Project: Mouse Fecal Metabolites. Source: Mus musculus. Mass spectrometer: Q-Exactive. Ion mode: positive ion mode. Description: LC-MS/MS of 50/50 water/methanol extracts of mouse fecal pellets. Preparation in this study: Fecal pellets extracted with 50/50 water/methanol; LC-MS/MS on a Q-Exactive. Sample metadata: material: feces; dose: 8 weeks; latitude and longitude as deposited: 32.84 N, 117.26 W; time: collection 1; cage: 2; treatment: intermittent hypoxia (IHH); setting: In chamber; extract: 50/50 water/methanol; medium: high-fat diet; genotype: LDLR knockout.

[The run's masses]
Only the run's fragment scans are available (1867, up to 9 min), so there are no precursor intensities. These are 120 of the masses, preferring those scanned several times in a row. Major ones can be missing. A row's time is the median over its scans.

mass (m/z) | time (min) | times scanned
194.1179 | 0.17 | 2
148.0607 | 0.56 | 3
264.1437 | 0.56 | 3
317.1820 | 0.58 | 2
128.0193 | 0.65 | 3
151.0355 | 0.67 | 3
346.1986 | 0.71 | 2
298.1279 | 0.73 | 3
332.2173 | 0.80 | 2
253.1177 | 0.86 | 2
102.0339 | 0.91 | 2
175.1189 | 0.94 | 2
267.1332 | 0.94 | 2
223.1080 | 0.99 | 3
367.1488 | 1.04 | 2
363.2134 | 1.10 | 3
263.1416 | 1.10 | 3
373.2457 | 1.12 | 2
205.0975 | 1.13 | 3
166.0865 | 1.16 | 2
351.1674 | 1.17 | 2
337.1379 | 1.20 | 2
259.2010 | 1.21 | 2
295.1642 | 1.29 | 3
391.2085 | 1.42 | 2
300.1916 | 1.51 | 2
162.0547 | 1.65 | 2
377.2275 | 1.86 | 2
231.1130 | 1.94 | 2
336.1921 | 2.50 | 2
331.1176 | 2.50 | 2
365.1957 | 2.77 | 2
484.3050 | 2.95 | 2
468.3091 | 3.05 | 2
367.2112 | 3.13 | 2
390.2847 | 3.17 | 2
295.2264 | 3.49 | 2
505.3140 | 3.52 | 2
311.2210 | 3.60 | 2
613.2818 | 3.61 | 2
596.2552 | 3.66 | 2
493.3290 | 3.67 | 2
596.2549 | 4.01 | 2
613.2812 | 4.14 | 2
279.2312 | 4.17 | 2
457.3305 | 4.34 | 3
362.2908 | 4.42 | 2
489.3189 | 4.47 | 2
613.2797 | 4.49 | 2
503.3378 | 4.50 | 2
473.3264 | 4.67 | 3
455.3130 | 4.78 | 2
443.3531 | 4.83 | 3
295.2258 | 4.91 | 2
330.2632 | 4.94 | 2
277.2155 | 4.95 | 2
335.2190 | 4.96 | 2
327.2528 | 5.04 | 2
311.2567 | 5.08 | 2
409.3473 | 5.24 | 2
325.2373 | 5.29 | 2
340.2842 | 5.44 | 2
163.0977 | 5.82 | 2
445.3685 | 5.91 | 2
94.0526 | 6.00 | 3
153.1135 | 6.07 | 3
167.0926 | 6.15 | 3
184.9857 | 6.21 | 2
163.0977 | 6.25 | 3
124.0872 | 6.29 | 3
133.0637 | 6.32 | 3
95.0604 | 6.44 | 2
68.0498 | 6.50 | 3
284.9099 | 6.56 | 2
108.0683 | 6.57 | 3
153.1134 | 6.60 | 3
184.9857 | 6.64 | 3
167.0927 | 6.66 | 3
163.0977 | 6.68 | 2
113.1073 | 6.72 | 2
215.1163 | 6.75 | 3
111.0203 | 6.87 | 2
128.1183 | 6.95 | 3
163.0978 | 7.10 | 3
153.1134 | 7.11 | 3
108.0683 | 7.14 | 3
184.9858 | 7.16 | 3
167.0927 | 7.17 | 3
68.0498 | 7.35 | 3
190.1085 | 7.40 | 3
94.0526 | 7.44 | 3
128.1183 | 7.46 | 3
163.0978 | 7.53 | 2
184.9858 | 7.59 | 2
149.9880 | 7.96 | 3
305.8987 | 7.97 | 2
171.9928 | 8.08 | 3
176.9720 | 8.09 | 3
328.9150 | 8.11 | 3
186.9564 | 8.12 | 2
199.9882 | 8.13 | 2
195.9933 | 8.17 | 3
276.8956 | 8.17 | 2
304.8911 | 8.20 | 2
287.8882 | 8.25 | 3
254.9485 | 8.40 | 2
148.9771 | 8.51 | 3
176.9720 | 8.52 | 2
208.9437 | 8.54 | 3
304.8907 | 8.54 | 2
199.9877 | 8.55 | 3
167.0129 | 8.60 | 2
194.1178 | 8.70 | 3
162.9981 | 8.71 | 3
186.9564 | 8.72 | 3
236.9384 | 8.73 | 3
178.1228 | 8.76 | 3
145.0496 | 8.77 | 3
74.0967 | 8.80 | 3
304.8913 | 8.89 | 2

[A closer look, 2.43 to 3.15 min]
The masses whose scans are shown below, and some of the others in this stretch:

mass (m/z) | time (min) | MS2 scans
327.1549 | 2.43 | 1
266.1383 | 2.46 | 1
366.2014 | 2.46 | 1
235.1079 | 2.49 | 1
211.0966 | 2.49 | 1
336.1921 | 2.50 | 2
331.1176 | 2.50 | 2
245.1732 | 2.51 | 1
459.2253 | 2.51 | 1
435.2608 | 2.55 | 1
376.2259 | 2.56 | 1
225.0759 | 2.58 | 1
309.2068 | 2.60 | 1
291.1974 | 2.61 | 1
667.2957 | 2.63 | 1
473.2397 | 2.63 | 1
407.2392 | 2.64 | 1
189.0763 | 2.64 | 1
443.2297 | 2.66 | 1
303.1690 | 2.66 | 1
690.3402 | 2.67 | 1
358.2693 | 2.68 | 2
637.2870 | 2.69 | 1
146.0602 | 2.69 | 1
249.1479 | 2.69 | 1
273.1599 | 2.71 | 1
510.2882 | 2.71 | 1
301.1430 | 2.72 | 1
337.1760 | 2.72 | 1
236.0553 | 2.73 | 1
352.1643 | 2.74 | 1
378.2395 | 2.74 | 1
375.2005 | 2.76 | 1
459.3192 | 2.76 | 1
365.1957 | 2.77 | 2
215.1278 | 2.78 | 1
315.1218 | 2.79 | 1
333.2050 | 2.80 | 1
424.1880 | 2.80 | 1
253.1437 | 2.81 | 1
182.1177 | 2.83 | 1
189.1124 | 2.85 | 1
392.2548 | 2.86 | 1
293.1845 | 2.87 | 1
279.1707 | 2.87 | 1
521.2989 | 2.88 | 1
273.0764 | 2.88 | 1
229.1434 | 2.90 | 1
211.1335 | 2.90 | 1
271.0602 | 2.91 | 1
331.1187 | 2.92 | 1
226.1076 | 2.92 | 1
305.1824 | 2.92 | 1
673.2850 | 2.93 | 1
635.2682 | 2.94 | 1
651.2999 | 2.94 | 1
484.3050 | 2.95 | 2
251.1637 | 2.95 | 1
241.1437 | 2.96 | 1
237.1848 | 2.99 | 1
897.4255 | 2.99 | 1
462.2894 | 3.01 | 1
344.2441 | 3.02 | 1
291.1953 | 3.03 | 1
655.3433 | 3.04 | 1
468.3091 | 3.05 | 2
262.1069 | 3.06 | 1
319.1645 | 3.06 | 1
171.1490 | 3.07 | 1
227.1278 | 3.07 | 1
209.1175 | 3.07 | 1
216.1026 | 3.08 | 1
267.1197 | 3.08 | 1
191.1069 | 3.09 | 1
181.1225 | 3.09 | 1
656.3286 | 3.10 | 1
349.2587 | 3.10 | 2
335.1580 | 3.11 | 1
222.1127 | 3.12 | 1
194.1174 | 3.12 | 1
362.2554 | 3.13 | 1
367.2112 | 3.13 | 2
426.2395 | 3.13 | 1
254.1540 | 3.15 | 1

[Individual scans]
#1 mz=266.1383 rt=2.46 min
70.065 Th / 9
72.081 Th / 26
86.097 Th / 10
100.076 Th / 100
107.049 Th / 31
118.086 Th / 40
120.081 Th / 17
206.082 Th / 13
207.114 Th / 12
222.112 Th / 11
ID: Ion formula C14H20NO4+; adduct and structure open.
Peak assignments:
m/z 70.065 C4H8N+
m/z 72.081 C4H10N+
m/z 86.097 C5H12N+
m/z 100.076 C5H10NO+
m/z 107.049 C7H7O+
m/z 118.086 C5H12NO2+
m/z 120.081 C8H10N+
m/z 206.082 C11H12NO3+
m/z 222.112 C12H16NO3+

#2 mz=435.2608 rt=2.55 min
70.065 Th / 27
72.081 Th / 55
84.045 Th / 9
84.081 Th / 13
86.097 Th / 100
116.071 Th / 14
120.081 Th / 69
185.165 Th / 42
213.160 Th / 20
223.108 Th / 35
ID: Likely formula C22H34N4O5 ([M+H]+, ion C22H35N4O5+). Likely class: Polypeptides.
Peak assignments:
m/z 70.065 C4H8N+
m/z 72.081 C4H10N+
m/z 84.045 C4H6NO+
m/z 84.081 C5H10N+
m/z 86.097 C5H12N+
m/z 116.071 C5H10NO2+
m/z 120.081 C8H10N+
m/z 185.165 C10H21N2O+
m/z 213.160 C11H21N2O2+
m/z 223.108 C11H15N2O3+

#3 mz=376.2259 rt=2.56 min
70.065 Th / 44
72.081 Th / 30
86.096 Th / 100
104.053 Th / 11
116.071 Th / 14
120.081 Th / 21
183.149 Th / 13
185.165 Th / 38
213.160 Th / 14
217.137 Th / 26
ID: Likely formula C20H29N3O4 ([M+H]+, ion C20H30N3O4+).
Peak assignments:
m/z 70.065 C4H8N+
m/z 72.081 C4H10N+
m/z 86.096 C5H12N+
m/z 116.071 C5H10NO2+
m/z 120.081 C8H10N+
m/z 183.149 C10H19N2O+
m/z 185.165 C10H21N2O+
m/z 213.160 C11H21N2O2+

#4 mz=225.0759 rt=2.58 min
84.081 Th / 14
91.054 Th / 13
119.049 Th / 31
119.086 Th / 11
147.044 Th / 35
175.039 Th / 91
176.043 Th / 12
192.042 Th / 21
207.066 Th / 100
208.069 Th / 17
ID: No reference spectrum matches. No confident formula. Losses from the precursor: H2O to 207.066. By mass alone: 119.086 C9H11+, 91.054 C7H7+.

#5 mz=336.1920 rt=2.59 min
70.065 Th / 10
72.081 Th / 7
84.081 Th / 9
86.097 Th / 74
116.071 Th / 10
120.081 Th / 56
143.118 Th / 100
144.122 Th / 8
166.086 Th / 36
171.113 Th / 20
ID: [M+H]+ of C17H25N3O4; a weak lead is Gly-Leu-Phe, CC(C)CC(NC(=O)CN)C(=O)NC(Cc1ccccc1)C(=O)O or something close to it.
Peak assignments:
m/z 70.065 C4H8N+
m/z 72.081 C4H10N+
m/z 84.081 C5H10N+
m/z 86.097 C5H12N+
m/z 116.071 C5H10NO2+
m/z 120.081 C8H10N+
m/z 143.118 C7H15N2O+
m/z 166.086 C9H12NO2+
m/z 171.113 C8H15N2O2+
Candidates for C17H25N3O4 [M+H]+, with the chance of each:
Gly-Leu-Phe, CC(C)CC(NC(=O)CN)C(=O)NC(Cc1ccccc1)C(=O)O (0.29)
Gly-Phe-Leu, CC(C)CC(NC(=O)C(Cc1ccccc1)NC(=O)CN)C(=O)O (0.05)
Gly-Phe-Ile, CCC(C)C(NC(=O)C(Cc1ccccc1)NC(=O)CN)C(=O)O (0.05)
Gly-Ile-Phe, CCC(C)C(NC(=O)CN)C(=O)NC(Cc1ccccc1)C(=O)O (0.05)
none of these (0.56)

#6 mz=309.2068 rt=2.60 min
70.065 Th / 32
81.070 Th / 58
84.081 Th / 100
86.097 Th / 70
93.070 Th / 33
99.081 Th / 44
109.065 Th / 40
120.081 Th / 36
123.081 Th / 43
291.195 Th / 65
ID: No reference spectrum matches. No confident formula. Losses from the precursor: H2O to 291.195. By mass alone: 120.081 C8H10N+, 93.070 C7H9+, 86.097 C5H12N+, 84.081 C5H10N+, 81.070 C6H9+, 70.065 C4H8N+. Often a marker: 120.081 (phenylalanine immonium), 86.097 (leucine or isoleucine immonium), 84.081 (lysine or pipecolate immonium); isomers are possible.

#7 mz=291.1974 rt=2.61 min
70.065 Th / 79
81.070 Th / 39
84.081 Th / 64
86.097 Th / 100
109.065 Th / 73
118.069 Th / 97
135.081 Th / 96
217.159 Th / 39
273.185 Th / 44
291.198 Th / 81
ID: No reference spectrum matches. No confident formula. By mass alone: 86.097 C5H12N+, 84.081 C5H10N+, 81.070 C6H9+, 70.065 C4H8N+. Often a marker: 86.097 (leucine or isoleucine immonium), 84.081 (lysine or pipecolate immonium), 70.065 (proline immonium); isomers are possible.

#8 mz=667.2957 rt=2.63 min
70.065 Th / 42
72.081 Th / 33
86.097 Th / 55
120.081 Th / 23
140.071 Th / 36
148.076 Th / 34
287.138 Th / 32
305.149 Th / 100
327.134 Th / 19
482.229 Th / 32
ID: Best ion formula, uncertain: C34H43N4O10+.
Peak assignments:
m/z 70.065 C4H8N+
m/z 72.081 C4H10N+
m/z 86.097 C5H12N+
m/z 120.081 C8H10N+
m/z 140.071 C7H10NO2+
m/z 148.076 C9H10NO+
m/z 287.138 C16H19N2O3+
m/z 305.149 C16H21N2O4+
m/z 327.134 C18H19N2O4+

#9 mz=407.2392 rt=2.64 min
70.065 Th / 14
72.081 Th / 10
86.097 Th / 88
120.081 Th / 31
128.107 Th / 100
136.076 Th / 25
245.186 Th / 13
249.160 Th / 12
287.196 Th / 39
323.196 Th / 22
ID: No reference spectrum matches. Formula candidates: C18H35N2O8+ 0.14. Losses from the precursor: C6H10O5 to 245.186. By mass alone: 120.081 C8H10N+, 86.097 C5H12N+, 72.081 C4H10N+, 70.065 C4H8N+. Often a marker: 120.081 (phenylalanine immonium), 86.097 (leucine or isoleucine immonium); isomers are possible.

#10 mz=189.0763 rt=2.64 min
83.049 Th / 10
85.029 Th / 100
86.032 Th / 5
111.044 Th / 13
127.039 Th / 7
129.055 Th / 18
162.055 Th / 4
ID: Best ion formula, uncertain: C8H13O5+.
Peak assignments:
m/z 83.049 C5H7O+
m/z 85.029 C4H5O2+
m/z 111.044 C6H7O2+
m/z 127.039 C6H7O3+
m/z 129.055 C6H9O3+
Candidates for C8H14O6 [M+H-H2O]+, with the chance of each:
2-O-acetyl-rhamnose, CC(=O)OC1C(O)OC(C)C(O)C1O (0.15)
none of these (0.85)

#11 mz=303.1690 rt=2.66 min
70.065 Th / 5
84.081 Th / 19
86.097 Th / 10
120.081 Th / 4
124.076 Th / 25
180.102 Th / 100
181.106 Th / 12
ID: Best ion formula, uncertain: C17H23N2O3+.
Peak assignments:
m/z 70.065 C4H8N+
m/z 84.081 C5H10N+
m/z 86.097 C5H12N+
m/z 120.081 C8H10N+
m/z 124.076 C7H10NO+
m/z 180.102 C10H14NO2+

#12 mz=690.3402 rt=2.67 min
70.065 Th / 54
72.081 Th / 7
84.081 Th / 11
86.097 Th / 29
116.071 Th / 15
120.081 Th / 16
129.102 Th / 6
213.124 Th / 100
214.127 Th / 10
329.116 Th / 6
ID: Best ion formula, uncertain: C30H52N5O11S+. This scan alone may not settle the call.
Peak assignments:
m/z 70.065 C4H8N+
m/z 72.081 C4H10N+
m/z 84.081 C5H10N+
m/z 86.097 C5H12N+
m/z 116.071 C5H10NO2+
m/z 120.081 C8H10N+
m/z 129.102 C6H13N2O+
m/z 213.124 C10H17N2O3+

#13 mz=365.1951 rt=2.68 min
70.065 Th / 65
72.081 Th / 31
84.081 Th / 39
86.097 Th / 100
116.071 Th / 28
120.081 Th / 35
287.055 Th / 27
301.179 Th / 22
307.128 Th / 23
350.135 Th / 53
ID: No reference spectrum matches. No confident formula. Losses from the precursor: CH2O2 + H2O to 301.179. By mass alone: 120.081 C8H10N+, 116.071 C5H10NO2+, 86.097 C5H12N+, 84.081 C5H10N+, 72.081 C4H10N+, 70.065 C4H8N+. Often a marker: 120.081 (phenylalanine immonium), 86.097 (leucine or isoleucine immonium), 84.081 (lysine or pipecolate immonium); isomers are possible.

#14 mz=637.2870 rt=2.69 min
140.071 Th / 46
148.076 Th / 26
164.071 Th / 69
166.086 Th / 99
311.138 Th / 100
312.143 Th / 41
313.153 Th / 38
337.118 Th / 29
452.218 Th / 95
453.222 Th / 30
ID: Best ion formula, uncertain: C33H41N4O9+.
Peak assignments:
m/z 140.071 C7H10NO2+
m/z 148.076 C9H10NO+
m/z 164.071 C9H10NO2+
m/z 166.086 C9H12NO2+

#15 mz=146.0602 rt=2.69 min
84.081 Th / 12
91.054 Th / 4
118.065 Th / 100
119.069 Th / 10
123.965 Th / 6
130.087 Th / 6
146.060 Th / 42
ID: Best ion formula, uncertain: C9H8NO+. Likely class: Indoles and derivatives. This scan alone may not settle the call.
Peak assignments:
m/z 91.054 C7H7+
m/z 118.065 C8H8N+
m/z 146.060 C9H8NO+ (precursor)

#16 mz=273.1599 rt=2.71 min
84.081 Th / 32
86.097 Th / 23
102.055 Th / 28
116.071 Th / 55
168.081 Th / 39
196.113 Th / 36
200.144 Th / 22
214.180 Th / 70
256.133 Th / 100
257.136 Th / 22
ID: Best ion formula, uncertain: C16H21N2O2+. The call may need more than this one scan.
Peak assignments:
m/z 84.081 C5H10N+
m/z 86.097 C5H12N+
m/z 102.055 C4H8NO2+
m/z 116.071 C5H10NO2+
m/z 168.081 C12H10N+
m/z 196.113 C14H14N+
m/z 200.144 C14H18N+
m/z 256.133 C16H18NO2+

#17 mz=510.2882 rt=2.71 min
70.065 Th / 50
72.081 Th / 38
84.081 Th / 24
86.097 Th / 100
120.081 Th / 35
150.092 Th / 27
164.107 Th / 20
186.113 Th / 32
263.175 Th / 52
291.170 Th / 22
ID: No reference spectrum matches. No confident formula. By mass alone: 120.081 C8H10N+, 86.097 C5H12N+, 84.081 C5H10N+, 72.081 C4H10N+, 70.065 C4H8N+. Often a marker: 120.081 (phenylalanine immonium), 84.081 (lysine or pipecolate immonium), 70.065 (proline immonium); isomers are possible.

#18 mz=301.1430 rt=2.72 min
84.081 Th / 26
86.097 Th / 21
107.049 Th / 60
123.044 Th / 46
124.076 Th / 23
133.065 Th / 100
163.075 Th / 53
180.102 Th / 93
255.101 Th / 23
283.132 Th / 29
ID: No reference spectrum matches. No confident formula. Losses from the precursor: H2O to 283.132, C2H6O to 255.101. By mass alone: 86.097 C5H12N+, 84.081 C5H10N+. Often a marker: 86.097 (leucine or isoleucine immonium), 84.081 (lysine or pipecolate immonium); isomers are possible.

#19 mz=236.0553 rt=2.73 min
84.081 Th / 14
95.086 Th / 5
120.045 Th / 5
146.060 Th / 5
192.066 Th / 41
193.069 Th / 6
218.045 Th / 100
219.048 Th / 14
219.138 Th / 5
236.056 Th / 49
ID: Best ion formula, uncertain: C11H10NO5+.
Peak assignments:
m/z 120.045 C7H6NO+
m/z 146.060 C9H8NO+
m/z 192.066 C10H10NO3+
m/z 218.045 C11H8NO4+
m/z 236.056 C11H10NO5+ (precursor)
Candidates for C11H9NO5 [M+H]+, with the chance of each:
4-[[(Z)-3-carboxyprop-2-enoyl]amino]benzoic acid, O=C(O)C=CC(=O)Nc1ccc(C(=O)O)cc1 (0.18)
none of these (0.82)

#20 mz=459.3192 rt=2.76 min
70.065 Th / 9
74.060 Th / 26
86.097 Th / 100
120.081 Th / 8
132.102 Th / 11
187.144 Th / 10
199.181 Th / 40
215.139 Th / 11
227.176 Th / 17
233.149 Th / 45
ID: Likely formula C22H42N4O6 ([M+H]+, ion C22H43N4O6+). Likely class: Polypeptides.
Peak assignments:
m/z 70.065 C4H8N+
m/z 74.060 C3H8NO+
m/z 86.097 C5H12N+
m/z 120.081 C8H10N+
m/z 132.102 C6H14NO2+
m/z 187.144 C9H19N2O2+
m/z 199.181 C11H23N2O+
m/z 215.139 C10H19N2O3+
m/z 227.176 C12H23N2O2+
m/z 233.149 C10H21N2O4+

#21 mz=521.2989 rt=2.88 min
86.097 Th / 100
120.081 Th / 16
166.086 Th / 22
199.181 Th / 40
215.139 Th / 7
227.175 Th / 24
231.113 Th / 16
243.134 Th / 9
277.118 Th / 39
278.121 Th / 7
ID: Likely formula C26H40N4O7 ([M+H]+, ion C26H41N4O7+).
Peak assignments:
m/z 86.097 C5H12N+
m/z 120.081 C8H10N+
m/z 166.086 C9H12NO2+
m/z 199.181 C11H23N2O+
m/z 215.139 C10H19N2O3+
m/z 227.175 C12H23N2O2+
m/z 231.113 C13H15N2O2+
m/z 243.134 C11H19N2O4+
m/z 277.118 C14H17N2O4+
Candidates for C26H40N4O7 [M+H]+, with the chance of each:
CCC(C)C(N)C(=O)NC(C(=O)NC(CCC(=O)O)C(=O)NC(Cc1ccccc1)C(=O)O)C(C)CC (in silico) (0.11)
CCC(C)C(N)C(=O)NC(CC(C)C)C(=O)NC(CCC(=O)O)C(=O)NC(Cc1ccccc1)C(=O)O (in silico) (0.04)
CCC(C)C(NC(=O)C(N)CC(C)C)C(=O)NC(CCC(=O)O)C(=O)NC(Cc1ccccc1)C(=O)O (in silico) (0.04)
none of these (0.81)

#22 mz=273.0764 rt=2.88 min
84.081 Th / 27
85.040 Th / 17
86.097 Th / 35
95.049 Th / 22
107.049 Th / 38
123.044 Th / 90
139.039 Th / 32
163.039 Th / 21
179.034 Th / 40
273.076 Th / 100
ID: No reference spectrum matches. No confident formula. By mass alone: 86.097 C5H12N+, 85.040 C3H5N2O+, 84.081 C5H10N+. Often a marker: 86.097 (leucine or isoleucine immonium), 84.081 (lysine or pipecolate immonium); isomers are possible.

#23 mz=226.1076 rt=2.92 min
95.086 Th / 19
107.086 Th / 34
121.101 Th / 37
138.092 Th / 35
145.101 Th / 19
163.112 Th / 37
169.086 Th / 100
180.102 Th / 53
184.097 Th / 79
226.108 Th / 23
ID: Likely formula C11H15NO4 ([M+H]+, ion C11H16NO4+).
Peak assignments:
m/z 95.086 C7H11+
m/z 107.086 C8H11+
m/z 121.101 C9H13+
m/z 138.092 C8H12NO+
m/z 169.086 C9H13O3+
m/z 180.102 C10H14NO2+
m/z 184.097 C9H14NO3+
m/z 226.108 C11H16NO4+ (precursor)

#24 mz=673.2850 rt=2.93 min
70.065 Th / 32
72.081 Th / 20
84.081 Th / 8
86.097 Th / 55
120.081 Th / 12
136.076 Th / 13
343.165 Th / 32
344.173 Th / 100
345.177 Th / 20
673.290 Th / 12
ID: Likely formula C34H42N4O9 ([M+Na]+, ion C34H42N4NaO9+). This ion alone may not settle the call.
Peak assignments:
m/z 70.065 C4H8N+
m/z 72.081 C4H10N+
m/z 84.081 C5H10N+
m/z 86.097 C5H12N+
m/z 120.081 C8H10N+
m/z 136.076 C8H10NO+
m/z 673.290 C34H42N4NaO9+ (precursor)

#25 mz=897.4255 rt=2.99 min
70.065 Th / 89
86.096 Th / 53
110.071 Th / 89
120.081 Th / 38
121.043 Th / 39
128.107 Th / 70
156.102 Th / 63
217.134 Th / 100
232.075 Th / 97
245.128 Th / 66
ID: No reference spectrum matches. No confident formula. By mass alone: 120.081 C8H10N+, 86.096 C5H12N+, 70.065 C4H8N+. Often a marker: 120.081 (phenylalanine immonium), 86.096 (leucine or isoleucine immonium), 70.065 (proline immonium); isomers are possible.

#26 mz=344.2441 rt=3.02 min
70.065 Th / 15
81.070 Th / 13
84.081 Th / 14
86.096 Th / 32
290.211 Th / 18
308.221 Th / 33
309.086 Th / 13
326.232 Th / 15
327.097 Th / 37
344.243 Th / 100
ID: Ion formula C18H34NO5+; adduct and structure open.
Peak assignments:
m/z 70.065 C4H8N+
m/z 81.070 C6H9+
m/z 84.081 C5H10N+
m/z 86.096 C5H12N+
m/z 290.211 C18H28NO2+
m/z 308.221 C18H30NO3+
m/z 326.232 C18H32NO4+
m/z 344.243 C18H34NO5+ (precursor)

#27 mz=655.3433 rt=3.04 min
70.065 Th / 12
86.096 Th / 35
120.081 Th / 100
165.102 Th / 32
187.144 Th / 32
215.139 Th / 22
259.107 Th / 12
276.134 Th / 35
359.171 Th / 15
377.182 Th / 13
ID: Likely formula C33H46N6O8 ([M+H]+, ion C33H47N6O8+). Likely class: Carboxylic acids and derivatives.
Peak assignments:
m/z 70.065 C4H8N+
m/z 86.096 C5H12N+
m/z 120.081 C8H10N+
m/z 165.102 C9H13N2O+
m/z 187.144 C9H19N2O2+
m/z 215.139 C10H19N2O3+
m/z 259.107 C14H15N2O3+
m/z 276.134 C14H18N3O3+

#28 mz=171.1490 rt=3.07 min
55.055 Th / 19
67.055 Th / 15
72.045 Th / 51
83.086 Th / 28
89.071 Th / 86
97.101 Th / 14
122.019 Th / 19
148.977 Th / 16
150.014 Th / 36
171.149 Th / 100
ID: [M+H]+ of C9H18N2O; best candidate, uncertain: 3-Cyclohexyl-1,1-dimethylurea, CN(C)C(=O)NC1CCCCC1.
Peak assignments:
m/z 55.055 C4H7+
m/z 67.055 C5H7+
m/z 72.045 C3H6NO+
m/z 83.086 C6H11+
m/z 89.071 C3H9N2O+
m/z 97.101 C7H13+
m/z 171.149 C9H19N2O+ (precursor)
Candidates for C9H18N2O [M+H]+, with the chance of each:
3-Cyclohexyl-1,1-dimethylurea, CN(C)C(=O)NC1CCCCC1 (0.60)
none of these (0.40)

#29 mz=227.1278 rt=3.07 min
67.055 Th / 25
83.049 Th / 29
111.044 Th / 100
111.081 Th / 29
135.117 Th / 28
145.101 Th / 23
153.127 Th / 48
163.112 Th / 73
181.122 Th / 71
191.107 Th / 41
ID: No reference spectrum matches. No confident formula. Losses from the precursor: 2 H2O to 191.107, CH2O2 to 181.122, CH2O2 + H2O to 163.112, C2H2O3 to 153.127. By mass alone: 135.117 C10H15+, 67.055 C5H7+.

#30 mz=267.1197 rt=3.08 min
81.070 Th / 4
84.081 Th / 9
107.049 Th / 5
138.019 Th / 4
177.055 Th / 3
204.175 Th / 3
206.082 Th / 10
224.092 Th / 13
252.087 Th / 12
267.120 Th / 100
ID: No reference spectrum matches. No confident formula. By mass alone: 84.081 C5H10N+, 81.070 C6H9+. Often a marker: 84.081 (lysine or pipecolate immonium); isomers are possible.

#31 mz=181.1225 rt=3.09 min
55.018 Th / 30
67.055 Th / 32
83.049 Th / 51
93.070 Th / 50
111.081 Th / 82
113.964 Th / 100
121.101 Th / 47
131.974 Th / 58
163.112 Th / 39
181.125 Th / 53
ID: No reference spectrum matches. No confident formula. Losses from the precursor: H2O to 163.112, C2H4O2 to 121.101. By mass alone: 121.101 C9H13+, 67.055 C5H7+, 55.018 C3H3O+.

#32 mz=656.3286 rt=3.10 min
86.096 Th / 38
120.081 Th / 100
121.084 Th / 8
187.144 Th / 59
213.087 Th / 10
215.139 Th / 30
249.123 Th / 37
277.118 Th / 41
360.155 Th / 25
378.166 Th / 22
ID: Likely formula C33H45N5O9 ([M+H]+, ion C33H46N5O9+). Likely class: Carboxylic acids and derivatives.
Peak assignments:
m/z 86.096 C5H12N+
m/z 120.081 C8H10N+
m/z 187.144 C9H19N2O2+
m/z 213.087 C9H13N2O4+
m/z 215.139 C10H19N2O3+
m/z 249.123 C13H17N2O3+
m/z 277.118 C14H17N2O4+
Candidates for C33H45N5O9 [M+H]+, with the chance of each:
CCC(C)C(NC(=O)C(NC(=O)C(CCC(=O)O)NC(=O)C(N)Cc1ccccc1)C(C)O)C(=O)NC(Cc1ccccc1)C(=O)O (in silico) (0.07)
CC(C)CC(NC(=O)C(NC(=O)C(CCC(=O)O)NC(=O)C(N)Cc1ccccc1)C(C)O)C(=O)NC(Cc1ccccc1)C(=O)O (in silico) (0.06)
none of these (0.87)

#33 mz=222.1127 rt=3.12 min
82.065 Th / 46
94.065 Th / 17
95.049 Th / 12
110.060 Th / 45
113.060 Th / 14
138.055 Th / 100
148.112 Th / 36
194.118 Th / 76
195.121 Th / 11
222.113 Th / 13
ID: Likely formula C12H15NO3 ([M+H]+, ion C12H16NO3+).
Peak assignments:
m/z 82.065 C5H8N+
m/z 94.065 C6H8N+
m/z 95.049 C6H7O+
m/z 110.060 C6H8NO+
m/z 113.060 C6H9O2+
m/z 138.055 C7H8NO2+
m/z 148.112 C10H14N+
m/z 194.118 C11H16NO2+
m/z 222.113 C12H16NO3+ (precursor)

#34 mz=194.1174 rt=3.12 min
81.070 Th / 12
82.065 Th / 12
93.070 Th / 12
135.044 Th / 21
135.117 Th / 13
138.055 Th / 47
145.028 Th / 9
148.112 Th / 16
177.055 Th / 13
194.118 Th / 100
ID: Likely formula C11H15NO2 ([M+H]+, ion C11H16NO2+).
Peak assignments:
m/z 81.070 C6H9+
m/z 82.065 C5H8N+
m/z 93.070 C7H9+
m/z 135.044 C8H7O2+
m/z 135.117 C10H15+
m/z 138.055 C7H8NO2+
m/z 148.112 C10H14N+
m/z 194.118 C11H16NO2+ (precursor)

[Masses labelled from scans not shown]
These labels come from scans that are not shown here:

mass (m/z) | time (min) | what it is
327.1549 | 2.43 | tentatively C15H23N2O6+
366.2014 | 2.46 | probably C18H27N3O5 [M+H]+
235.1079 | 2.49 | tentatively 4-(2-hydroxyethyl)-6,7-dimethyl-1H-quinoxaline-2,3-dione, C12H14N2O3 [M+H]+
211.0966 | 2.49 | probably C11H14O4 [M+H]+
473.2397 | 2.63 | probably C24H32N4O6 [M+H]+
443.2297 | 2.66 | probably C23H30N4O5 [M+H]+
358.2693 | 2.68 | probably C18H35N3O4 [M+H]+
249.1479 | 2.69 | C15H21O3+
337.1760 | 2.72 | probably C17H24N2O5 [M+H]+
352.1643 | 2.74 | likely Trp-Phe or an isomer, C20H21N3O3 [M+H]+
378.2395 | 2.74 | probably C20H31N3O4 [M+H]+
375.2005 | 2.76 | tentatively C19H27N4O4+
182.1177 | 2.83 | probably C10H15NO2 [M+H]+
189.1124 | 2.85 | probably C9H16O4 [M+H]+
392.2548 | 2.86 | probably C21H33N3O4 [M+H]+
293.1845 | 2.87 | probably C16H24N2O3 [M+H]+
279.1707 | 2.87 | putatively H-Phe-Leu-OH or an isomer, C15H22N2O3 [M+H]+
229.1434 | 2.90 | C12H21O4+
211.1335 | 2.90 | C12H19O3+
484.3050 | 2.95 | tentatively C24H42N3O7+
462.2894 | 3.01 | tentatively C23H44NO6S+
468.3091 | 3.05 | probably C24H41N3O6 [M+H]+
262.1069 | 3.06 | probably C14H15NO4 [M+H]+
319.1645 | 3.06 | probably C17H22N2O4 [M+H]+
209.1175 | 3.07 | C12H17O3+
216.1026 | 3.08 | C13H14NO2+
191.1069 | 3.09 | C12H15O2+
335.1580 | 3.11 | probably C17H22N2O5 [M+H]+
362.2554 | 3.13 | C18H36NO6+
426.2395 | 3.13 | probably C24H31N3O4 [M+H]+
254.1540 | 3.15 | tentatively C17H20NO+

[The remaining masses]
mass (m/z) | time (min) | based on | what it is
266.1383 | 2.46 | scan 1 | C14H20NO4+
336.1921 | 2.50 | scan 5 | tentatively Gly-Leu-Phe or an isomer, C17H25N3O4 [M+H]+
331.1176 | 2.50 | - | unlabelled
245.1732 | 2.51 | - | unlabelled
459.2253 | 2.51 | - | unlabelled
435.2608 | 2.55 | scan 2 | probably C22H34N4O5 [M+H]+
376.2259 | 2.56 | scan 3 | probably C20H29N3O4 [M+H]+
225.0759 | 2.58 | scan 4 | unlabelled
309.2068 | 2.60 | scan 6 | unlabelled
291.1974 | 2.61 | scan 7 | unlabelled
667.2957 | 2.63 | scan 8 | tentatively C34H43N4O10+
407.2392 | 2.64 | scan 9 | unlabelled
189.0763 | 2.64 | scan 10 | tentatively C8H13O5+
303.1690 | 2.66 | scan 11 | tentatively C17H23N2O3+
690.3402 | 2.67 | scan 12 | tentatively C30H52N5O11S+
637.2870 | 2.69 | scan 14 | tentatively C33H41N4O9+
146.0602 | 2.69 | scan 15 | tentatively C9H8NO+
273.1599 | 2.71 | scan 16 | tentatively C16H21N2O2+
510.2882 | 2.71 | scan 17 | unlabelled
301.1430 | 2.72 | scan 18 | unlabelled
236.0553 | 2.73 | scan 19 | tentatively C11H10NO5+
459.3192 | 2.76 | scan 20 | probably C22H42N4O6 [M+H]+
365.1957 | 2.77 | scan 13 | unlabelled
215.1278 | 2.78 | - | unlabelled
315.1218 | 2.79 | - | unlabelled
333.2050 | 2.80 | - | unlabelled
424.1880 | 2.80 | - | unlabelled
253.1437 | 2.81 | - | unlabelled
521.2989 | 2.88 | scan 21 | probably C26H40N4O7 [M+H]+
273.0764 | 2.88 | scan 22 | unlabelled
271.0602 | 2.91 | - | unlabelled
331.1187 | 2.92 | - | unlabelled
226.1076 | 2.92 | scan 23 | probably C11H15NO4 [M+H]+
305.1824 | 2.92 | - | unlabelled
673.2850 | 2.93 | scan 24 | probably C34H42N4O9 [M+Na]+
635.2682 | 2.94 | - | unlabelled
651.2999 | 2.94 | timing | probably [M+H]+ of the molecule that gives 673.2850 (C34H42N4O9)
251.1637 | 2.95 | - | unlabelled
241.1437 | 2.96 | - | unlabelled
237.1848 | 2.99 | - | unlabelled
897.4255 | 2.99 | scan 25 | unlabelled
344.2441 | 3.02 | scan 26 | C18H34NO5+
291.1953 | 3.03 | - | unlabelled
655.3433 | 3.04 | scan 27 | probably C33H46N6O8 [M+H]+
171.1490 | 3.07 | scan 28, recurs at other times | tentatively 3-Cyclohexyl-1,1-dimethylurea, C9H18N2O [M+H]+ (perhaps background, or a peak's tail)
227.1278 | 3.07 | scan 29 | unlabelled
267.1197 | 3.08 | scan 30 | unlabelled
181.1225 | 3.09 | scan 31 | unlabelled
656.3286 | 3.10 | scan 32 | probably C33H45N5O9 [M+H]+
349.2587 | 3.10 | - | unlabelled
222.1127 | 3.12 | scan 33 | probably C12H15NO3 [M+H]+
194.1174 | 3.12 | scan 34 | probably C11H15NO2 [M+H]+
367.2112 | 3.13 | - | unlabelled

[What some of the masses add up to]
- At 2.93 min, 2 masses probably come from one molecule, C34H42N4O9: 673.2850 [M+Na]+ and 651.2999 [M+H]+.